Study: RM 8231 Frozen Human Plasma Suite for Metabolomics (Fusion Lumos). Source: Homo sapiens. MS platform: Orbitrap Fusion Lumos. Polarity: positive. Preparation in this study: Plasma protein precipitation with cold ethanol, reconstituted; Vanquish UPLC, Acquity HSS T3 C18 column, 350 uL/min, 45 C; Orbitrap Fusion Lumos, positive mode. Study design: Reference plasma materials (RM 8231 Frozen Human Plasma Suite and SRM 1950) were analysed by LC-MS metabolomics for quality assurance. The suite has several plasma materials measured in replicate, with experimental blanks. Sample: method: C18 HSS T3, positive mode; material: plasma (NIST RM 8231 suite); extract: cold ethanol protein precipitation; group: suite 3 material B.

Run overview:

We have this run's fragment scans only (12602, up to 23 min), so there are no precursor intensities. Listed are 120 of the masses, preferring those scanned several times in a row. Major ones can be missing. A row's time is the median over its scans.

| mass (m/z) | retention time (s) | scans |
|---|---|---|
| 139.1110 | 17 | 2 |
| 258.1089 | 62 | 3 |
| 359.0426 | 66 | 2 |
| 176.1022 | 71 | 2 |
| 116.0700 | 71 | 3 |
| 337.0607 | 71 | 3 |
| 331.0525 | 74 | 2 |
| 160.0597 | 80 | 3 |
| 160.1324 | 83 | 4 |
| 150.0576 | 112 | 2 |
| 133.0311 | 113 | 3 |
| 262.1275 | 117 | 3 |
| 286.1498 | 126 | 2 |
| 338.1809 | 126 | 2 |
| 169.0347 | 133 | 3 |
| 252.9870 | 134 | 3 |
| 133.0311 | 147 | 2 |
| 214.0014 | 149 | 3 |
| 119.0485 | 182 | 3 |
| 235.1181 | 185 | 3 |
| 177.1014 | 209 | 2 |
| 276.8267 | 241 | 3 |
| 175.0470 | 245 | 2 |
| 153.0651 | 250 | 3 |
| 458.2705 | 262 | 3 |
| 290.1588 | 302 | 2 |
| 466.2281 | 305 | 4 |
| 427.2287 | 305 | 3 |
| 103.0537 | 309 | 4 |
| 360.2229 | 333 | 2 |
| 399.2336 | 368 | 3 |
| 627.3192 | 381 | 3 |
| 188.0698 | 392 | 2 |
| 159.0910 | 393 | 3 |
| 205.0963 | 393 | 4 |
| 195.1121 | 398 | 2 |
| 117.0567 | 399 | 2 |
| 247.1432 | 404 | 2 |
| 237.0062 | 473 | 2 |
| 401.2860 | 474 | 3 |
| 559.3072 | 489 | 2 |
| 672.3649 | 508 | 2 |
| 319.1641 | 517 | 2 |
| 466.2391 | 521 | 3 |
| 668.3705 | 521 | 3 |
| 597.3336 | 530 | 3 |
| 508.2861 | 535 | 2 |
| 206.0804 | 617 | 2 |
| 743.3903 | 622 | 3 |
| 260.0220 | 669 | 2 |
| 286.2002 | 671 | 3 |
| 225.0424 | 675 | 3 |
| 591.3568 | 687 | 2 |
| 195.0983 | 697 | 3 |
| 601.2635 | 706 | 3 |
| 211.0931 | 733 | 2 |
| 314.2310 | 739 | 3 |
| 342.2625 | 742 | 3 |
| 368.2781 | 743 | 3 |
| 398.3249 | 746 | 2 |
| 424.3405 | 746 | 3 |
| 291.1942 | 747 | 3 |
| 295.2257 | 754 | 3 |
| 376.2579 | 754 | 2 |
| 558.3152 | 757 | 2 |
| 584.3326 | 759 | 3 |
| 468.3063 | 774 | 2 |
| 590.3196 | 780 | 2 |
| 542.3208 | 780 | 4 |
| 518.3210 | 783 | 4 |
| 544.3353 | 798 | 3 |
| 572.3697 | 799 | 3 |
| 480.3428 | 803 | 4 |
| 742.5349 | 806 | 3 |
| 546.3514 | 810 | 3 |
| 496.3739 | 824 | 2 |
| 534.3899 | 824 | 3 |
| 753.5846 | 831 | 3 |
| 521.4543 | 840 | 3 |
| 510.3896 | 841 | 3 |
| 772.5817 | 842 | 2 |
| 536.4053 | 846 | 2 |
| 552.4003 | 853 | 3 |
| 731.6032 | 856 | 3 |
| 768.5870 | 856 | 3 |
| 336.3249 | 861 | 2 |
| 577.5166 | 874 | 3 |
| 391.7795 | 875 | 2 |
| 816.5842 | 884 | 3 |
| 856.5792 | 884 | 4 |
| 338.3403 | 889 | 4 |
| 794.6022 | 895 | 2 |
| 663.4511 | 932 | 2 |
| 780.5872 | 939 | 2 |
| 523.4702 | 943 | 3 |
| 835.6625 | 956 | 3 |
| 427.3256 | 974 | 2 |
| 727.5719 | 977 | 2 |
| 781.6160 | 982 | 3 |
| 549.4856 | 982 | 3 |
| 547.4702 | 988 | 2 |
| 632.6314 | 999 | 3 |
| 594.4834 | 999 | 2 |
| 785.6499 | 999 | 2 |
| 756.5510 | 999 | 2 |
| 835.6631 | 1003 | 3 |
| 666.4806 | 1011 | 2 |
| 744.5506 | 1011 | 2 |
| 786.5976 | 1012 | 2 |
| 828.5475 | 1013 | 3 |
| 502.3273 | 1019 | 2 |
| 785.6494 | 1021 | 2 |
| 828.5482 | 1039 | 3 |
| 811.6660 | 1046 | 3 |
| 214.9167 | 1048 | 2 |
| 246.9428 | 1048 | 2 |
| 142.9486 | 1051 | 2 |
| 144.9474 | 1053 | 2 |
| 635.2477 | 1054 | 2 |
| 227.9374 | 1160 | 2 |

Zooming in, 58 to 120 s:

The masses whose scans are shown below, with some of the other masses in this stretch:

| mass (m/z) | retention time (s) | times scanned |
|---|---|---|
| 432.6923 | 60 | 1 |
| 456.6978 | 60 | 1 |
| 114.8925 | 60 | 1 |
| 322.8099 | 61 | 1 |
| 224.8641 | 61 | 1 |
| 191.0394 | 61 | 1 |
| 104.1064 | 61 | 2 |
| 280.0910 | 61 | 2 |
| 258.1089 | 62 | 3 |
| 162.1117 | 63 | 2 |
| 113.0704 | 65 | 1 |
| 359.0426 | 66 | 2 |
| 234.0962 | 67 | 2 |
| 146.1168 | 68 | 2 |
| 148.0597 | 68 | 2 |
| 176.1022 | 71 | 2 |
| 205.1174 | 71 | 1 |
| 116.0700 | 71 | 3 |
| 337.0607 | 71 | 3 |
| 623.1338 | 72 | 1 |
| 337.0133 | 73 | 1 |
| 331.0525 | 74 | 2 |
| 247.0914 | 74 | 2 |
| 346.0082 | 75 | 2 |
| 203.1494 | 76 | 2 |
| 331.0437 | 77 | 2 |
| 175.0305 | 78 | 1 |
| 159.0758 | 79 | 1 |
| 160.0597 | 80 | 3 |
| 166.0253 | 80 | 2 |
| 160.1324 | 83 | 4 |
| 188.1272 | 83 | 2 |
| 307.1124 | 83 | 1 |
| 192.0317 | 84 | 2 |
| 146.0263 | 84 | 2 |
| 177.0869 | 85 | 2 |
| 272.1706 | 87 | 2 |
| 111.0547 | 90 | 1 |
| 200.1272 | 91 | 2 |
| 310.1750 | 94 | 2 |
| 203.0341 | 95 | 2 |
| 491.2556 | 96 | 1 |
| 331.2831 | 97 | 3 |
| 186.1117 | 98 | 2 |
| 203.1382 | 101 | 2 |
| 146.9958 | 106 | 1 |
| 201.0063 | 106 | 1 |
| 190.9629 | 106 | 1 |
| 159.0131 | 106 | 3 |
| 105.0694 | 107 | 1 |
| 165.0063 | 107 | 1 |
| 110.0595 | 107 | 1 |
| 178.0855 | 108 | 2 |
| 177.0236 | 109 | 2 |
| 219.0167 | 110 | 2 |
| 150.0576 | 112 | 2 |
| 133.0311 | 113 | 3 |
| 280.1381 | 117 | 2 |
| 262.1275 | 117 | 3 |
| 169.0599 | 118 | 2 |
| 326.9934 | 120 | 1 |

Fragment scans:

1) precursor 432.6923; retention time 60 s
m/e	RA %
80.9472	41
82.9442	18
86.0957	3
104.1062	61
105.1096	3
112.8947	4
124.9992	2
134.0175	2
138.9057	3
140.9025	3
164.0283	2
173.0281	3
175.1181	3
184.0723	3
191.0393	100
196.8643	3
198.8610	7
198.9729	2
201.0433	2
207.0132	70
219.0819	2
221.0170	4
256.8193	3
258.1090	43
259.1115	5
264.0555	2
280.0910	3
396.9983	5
Reads as inorganic or metal-containing ion. A better scan would help confirm this. (p = 0.77)

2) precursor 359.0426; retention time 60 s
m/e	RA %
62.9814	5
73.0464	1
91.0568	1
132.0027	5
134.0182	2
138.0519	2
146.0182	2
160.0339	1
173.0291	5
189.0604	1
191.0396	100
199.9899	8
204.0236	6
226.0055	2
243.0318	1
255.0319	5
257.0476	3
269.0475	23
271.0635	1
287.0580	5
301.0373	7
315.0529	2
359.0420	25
Ranked ion formulas (unconfirmed): C9H12N4NaO10+, score 0.32; C15H11N4O5S+, score 0.16.

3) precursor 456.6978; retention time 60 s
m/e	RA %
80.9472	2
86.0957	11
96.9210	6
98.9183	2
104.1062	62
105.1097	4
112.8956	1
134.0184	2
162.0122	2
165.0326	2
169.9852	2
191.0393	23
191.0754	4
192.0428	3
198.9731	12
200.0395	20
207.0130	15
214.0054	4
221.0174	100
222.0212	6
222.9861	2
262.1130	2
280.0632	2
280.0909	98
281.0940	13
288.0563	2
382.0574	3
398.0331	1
Small ions: 104.1062 C5H14NO+, 86.0957 C5H12N+. Commonly read as 104.1062 (choline), though other structures fit.

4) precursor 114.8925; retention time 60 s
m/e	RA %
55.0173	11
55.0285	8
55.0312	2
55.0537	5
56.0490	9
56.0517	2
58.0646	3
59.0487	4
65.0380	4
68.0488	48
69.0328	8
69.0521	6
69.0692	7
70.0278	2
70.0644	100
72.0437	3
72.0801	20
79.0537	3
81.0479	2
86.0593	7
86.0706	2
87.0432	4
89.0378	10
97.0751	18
No annotation.

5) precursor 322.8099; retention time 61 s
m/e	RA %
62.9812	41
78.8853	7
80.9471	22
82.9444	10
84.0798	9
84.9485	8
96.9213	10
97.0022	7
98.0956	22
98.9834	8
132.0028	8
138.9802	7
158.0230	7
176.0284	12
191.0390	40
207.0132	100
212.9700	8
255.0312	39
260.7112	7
Small ions: 98.0956 C6H12N+, 84.0798 C5H10N+.

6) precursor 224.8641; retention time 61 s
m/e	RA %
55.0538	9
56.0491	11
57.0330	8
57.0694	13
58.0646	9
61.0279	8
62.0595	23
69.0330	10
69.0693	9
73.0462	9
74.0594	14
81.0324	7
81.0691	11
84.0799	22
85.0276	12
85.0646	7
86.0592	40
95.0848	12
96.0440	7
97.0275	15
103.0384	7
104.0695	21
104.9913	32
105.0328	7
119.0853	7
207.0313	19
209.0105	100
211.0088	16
Unassigned.

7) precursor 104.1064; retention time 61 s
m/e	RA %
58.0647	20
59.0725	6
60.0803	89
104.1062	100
Composition C5H14NO+; not identified further. (p = 1.00). Likely class: Organonitrogen compounds. Possibly formed in the source.
Fragment ions:
  104.1062 precursor
  60.0803 C3H10N+ loss of C2H4O
  58.0647 C3H8N+ loss of C2H6O

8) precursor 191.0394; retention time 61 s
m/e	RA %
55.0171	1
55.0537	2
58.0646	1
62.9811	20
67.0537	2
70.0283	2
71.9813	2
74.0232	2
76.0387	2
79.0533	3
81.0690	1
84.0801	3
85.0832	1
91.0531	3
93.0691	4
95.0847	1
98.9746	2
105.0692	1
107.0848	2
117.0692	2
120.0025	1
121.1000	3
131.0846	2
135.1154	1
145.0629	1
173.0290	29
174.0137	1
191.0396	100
Neutral losses: H2O to 173.0290. Small ions: 117.0692 C9H9+.

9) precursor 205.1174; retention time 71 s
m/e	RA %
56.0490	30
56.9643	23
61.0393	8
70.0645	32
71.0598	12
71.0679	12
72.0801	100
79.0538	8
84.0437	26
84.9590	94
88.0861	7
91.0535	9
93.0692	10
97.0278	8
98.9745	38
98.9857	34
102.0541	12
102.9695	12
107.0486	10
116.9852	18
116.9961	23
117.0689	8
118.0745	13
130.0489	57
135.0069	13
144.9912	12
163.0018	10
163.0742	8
Ion C8H17N2O4+, likely [M+H]+ of C8H16N2O4; structure open.

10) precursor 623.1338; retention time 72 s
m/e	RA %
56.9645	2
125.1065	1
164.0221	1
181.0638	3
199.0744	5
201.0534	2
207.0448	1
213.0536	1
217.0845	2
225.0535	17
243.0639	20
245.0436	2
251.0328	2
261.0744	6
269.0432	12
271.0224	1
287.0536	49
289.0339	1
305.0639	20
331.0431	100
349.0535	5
Ranked ion formulas (unconfirmed): C26H27N2O16+, score 0.10.

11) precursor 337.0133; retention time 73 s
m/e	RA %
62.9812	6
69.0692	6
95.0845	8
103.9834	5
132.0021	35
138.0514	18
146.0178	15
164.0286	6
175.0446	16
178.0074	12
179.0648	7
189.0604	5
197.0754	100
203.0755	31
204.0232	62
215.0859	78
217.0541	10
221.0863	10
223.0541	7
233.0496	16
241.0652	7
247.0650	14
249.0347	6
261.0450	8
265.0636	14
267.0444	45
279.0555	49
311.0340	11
Small ions: 95.0845 C7H11+, 69.0692 C5H9+.

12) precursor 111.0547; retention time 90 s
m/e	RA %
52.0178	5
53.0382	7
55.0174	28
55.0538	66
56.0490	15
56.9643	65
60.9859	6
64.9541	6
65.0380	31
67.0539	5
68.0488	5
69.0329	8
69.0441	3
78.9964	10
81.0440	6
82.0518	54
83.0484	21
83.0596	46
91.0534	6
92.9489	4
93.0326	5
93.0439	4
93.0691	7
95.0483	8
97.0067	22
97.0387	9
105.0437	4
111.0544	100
[M+H]+ of C5H6N2O; best candidate, uncertain: Imidazole-4-acetaldehyde, O=CCc1c[nH]cn1. (p = 0.66). Likely class: Azoles.
Possible structures for C5H6N2O [M+H]+ (probability):
  Imidazole-4-acetaldehyde, O=CCc1c[nH]cn1 (0.66)
  1,2-dihydropyrazine-2-carbaldehyde, O=CC1C=NC=CN1 (0.04)
  other (0.30)
Fragment ions:
  111.0544 precursor
  97.0387 C4H5N2O+ loss of CH2
  93.0439 C5H5N2+ loss of H2O
  83.0596 C4H7N2+ loss of CO
  81.0440 C4H5N2+ loss of CH2O
  69.0441 C3H5N2+ loss of C2H2O
  69.0329 C4H5O+ loss of CH2N2
  68.0488 C4H6N+ loss of HNCO
  56.0490 C3H6N+ loss of C2HNO
  55.0538 C4H7+ loss of CN2O
  55.0174 C3H3O+ loss of C2H4N2
  53.0382 C4H5+ loss of CH2N2O
  52.0178 C3H2N+ loss of C2H5NO

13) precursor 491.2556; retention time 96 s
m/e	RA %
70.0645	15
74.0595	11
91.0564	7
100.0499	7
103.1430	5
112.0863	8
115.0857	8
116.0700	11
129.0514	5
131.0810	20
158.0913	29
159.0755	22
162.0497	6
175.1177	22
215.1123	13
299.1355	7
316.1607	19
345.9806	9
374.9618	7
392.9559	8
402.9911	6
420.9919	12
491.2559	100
Small ions: 159.0755 C6H11N2O3+, 158.0913 C6H12N3O2+, 131.0810 C5H11N2O2+, 116.0700 C5H10NO2+, 115.0857 C5H11N2O+, 112.0863 C5H10N3+, 100.0499 C3H6N3O+, 74.0595 C3H8NO+, 70.0645 C4H8N+. Commonly read as 70.0645 (proline immonium), though other structures fit.

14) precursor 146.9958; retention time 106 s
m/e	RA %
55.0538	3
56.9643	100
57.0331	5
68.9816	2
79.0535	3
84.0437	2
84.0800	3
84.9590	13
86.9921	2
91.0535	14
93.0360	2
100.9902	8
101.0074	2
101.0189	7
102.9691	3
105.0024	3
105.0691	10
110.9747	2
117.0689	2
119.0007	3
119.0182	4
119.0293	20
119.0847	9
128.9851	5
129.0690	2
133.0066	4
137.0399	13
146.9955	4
Likely magnesium adduct ion: MgC3H7O3S+. (p = 0.73)

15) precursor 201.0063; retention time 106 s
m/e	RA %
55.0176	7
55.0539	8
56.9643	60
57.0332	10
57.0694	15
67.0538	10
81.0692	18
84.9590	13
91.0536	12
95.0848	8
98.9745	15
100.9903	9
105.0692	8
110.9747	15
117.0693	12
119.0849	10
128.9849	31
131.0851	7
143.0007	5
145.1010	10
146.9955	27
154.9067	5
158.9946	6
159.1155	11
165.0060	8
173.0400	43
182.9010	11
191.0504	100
Small ions: 57.0332 C3H5O+, 55.0176 C3H3O+.

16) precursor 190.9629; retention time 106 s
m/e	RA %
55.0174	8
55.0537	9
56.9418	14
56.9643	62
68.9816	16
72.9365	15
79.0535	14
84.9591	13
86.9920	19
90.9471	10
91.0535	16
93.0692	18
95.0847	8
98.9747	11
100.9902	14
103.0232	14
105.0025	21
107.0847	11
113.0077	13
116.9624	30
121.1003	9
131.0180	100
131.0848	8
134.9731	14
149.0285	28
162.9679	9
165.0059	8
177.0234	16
Neutral losses: C2H2O3 to 116.9624. Small ions: 55.0174 C3H3O+.

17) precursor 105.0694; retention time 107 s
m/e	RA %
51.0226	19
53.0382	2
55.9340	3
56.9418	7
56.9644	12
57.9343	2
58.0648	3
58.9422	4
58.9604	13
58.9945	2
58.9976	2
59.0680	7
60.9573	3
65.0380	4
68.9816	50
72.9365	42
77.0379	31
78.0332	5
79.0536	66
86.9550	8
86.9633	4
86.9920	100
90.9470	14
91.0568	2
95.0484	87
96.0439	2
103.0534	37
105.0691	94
Ion formula probably C8H9+. Possibly formed in the source.

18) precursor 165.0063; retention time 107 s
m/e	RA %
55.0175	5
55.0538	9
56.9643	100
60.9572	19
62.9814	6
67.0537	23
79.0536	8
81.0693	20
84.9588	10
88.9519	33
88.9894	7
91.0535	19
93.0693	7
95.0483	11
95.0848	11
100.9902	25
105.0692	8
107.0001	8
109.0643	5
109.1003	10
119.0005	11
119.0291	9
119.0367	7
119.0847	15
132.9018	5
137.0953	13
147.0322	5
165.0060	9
Likely calcium adduct ion: CaC3H9O5+. (p = 0.54)

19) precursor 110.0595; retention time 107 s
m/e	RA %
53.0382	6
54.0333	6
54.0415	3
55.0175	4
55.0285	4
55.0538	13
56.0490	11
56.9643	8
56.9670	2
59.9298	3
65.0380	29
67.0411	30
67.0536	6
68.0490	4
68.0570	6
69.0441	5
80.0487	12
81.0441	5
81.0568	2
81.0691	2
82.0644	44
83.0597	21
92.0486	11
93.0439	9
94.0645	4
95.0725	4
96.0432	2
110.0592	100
Ion C6H8NO+, likely [M+H]+ of C6H7NO; structure open. (p = 0.74).
Fragment ions:
  110.0592 precursor
  96.0432 C5H6NO+ loss of CH2
  92.0486 C6H6N+ loss of H2O
  82.0644 C5H8N+ loss of CO
  80.0487 C5H6N+ loss of CH2O
  68.0490 C4H6N+ loss of C2H2O
  67.0536 C5H7+ loss of HNCO
  65.0380 C5H5+ loss of CH3NO
  56.0490 C3H6N+ loss of C3H2O
  55.0538 C4H7+ loss of C2HNO
  55.0175 C3H3O+ loss of C3H5N
  54.0333 C3H4N+ loss of C3H4O
  53.0382 C4H5+ loss of C2H3NO

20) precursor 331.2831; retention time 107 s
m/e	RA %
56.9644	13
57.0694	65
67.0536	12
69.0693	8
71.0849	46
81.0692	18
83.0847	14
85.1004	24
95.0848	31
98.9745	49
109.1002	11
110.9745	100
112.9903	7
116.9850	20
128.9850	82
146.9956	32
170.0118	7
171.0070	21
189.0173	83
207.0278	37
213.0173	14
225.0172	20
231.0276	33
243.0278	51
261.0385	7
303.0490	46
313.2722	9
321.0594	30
Composition C19H39O4+; not identified further. Much of the strong signal is not assigned to this ion.

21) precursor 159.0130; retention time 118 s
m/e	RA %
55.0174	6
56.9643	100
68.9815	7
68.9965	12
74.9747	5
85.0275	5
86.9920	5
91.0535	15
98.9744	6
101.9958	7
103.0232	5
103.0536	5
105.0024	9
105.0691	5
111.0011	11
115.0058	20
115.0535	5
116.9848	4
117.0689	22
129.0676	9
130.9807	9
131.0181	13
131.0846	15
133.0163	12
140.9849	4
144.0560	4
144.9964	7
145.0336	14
Neutral losses: CO to 131.0181.

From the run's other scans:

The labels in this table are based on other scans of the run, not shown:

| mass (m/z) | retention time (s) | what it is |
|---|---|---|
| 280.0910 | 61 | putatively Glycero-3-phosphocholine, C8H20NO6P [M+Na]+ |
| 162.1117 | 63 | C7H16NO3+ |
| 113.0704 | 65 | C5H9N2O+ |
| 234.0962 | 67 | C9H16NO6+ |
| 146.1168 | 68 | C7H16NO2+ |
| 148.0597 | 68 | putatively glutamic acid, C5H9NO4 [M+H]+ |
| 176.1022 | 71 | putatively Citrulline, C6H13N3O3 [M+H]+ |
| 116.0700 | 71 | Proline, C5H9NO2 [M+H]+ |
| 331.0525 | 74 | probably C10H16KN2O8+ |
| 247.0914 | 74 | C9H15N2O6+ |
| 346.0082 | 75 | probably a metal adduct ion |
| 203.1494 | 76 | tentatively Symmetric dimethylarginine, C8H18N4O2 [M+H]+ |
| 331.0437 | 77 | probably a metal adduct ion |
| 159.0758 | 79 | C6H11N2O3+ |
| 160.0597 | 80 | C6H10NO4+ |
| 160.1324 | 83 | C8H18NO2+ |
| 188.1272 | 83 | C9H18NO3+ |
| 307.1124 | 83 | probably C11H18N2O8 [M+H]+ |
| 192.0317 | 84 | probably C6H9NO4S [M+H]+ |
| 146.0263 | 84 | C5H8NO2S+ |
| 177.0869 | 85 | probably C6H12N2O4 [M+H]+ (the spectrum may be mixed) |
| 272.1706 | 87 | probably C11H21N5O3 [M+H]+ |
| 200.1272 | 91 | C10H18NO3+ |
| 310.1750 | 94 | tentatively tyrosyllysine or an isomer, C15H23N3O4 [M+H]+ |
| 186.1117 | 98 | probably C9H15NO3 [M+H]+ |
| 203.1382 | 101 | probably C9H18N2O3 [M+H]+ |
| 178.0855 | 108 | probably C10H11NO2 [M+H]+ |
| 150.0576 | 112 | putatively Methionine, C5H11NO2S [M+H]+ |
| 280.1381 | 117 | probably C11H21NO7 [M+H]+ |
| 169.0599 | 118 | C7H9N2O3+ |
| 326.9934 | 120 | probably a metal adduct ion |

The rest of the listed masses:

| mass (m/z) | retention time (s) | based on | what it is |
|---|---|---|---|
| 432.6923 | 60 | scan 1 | probably an inorganic or metal-containing ion |
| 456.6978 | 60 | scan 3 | no label |
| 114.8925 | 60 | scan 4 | no label |
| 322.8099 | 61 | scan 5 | no label |
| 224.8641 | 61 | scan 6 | no label |
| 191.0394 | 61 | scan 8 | no label |
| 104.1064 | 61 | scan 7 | C5H14NO+ |
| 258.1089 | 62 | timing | probably [M+H]+ of the molecule that gives 280.0910 (putatively Glycero-3-phosphocholine) |
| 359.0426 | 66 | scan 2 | no label |
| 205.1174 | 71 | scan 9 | probably C8H16N2O4 [M+H]+ |
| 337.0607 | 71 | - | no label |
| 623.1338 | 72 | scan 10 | no label |
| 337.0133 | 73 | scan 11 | no label |
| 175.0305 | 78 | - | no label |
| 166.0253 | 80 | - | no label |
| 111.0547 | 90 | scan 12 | tentatively Imidazole-4-acetaldehyde, C5H6N2O [M+H]+ |
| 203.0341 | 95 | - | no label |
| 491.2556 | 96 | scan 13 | no label |
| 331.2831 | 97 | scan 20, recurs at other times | probably C19H39O4+ (the spectrum may be mixed) (perhaps background, or a peak's tail) |
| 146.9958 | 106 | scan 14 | probably a magnesium adduct ion |
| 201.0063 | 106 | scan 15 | no label |
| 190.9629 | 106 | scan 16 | no label |
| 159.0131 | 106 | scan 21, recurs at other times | no label (perhaps background, or a peak's tail) |
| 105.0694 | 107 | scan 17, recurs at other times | tentatively C8H9+ (perhaps background, or a peak's tail) |
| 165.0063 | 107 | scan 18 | probably a calcium adduct ion |
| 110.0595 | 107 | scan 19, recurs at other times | probably C6H7NO [M+H]+ (perhaps background, or a peak's tail) |
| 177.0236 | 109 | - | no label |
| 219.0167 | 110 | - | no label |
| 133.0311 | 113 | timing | probably [M+H-NH3]+ of the molecule that gives 150.0576 (putatively Methionine) |
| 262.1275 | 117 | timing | probably [M+H-H2O]+ of the molecule that gives 280.1381 (C11H21NO7) |

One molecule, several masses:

- At 61 s, 2 masses probably come from one molecule, putatively Glycero-3-phosphocholine (C8H20NO6P): 280.0910 [M+Na]+ and 258.1089 [M+H]+.
- At 112 s, 2 masses probably come from one molecule, putatively Methionine (C5H11NO2S): 150.0576 [M+H]+ and 133.0311 [M+H-NH3]+.
- At 117 s, 2 masses probably come from one molecule, C11H21NO7: 280.1381 [M+H]+ and 262.1275 [M+H-H2O]+.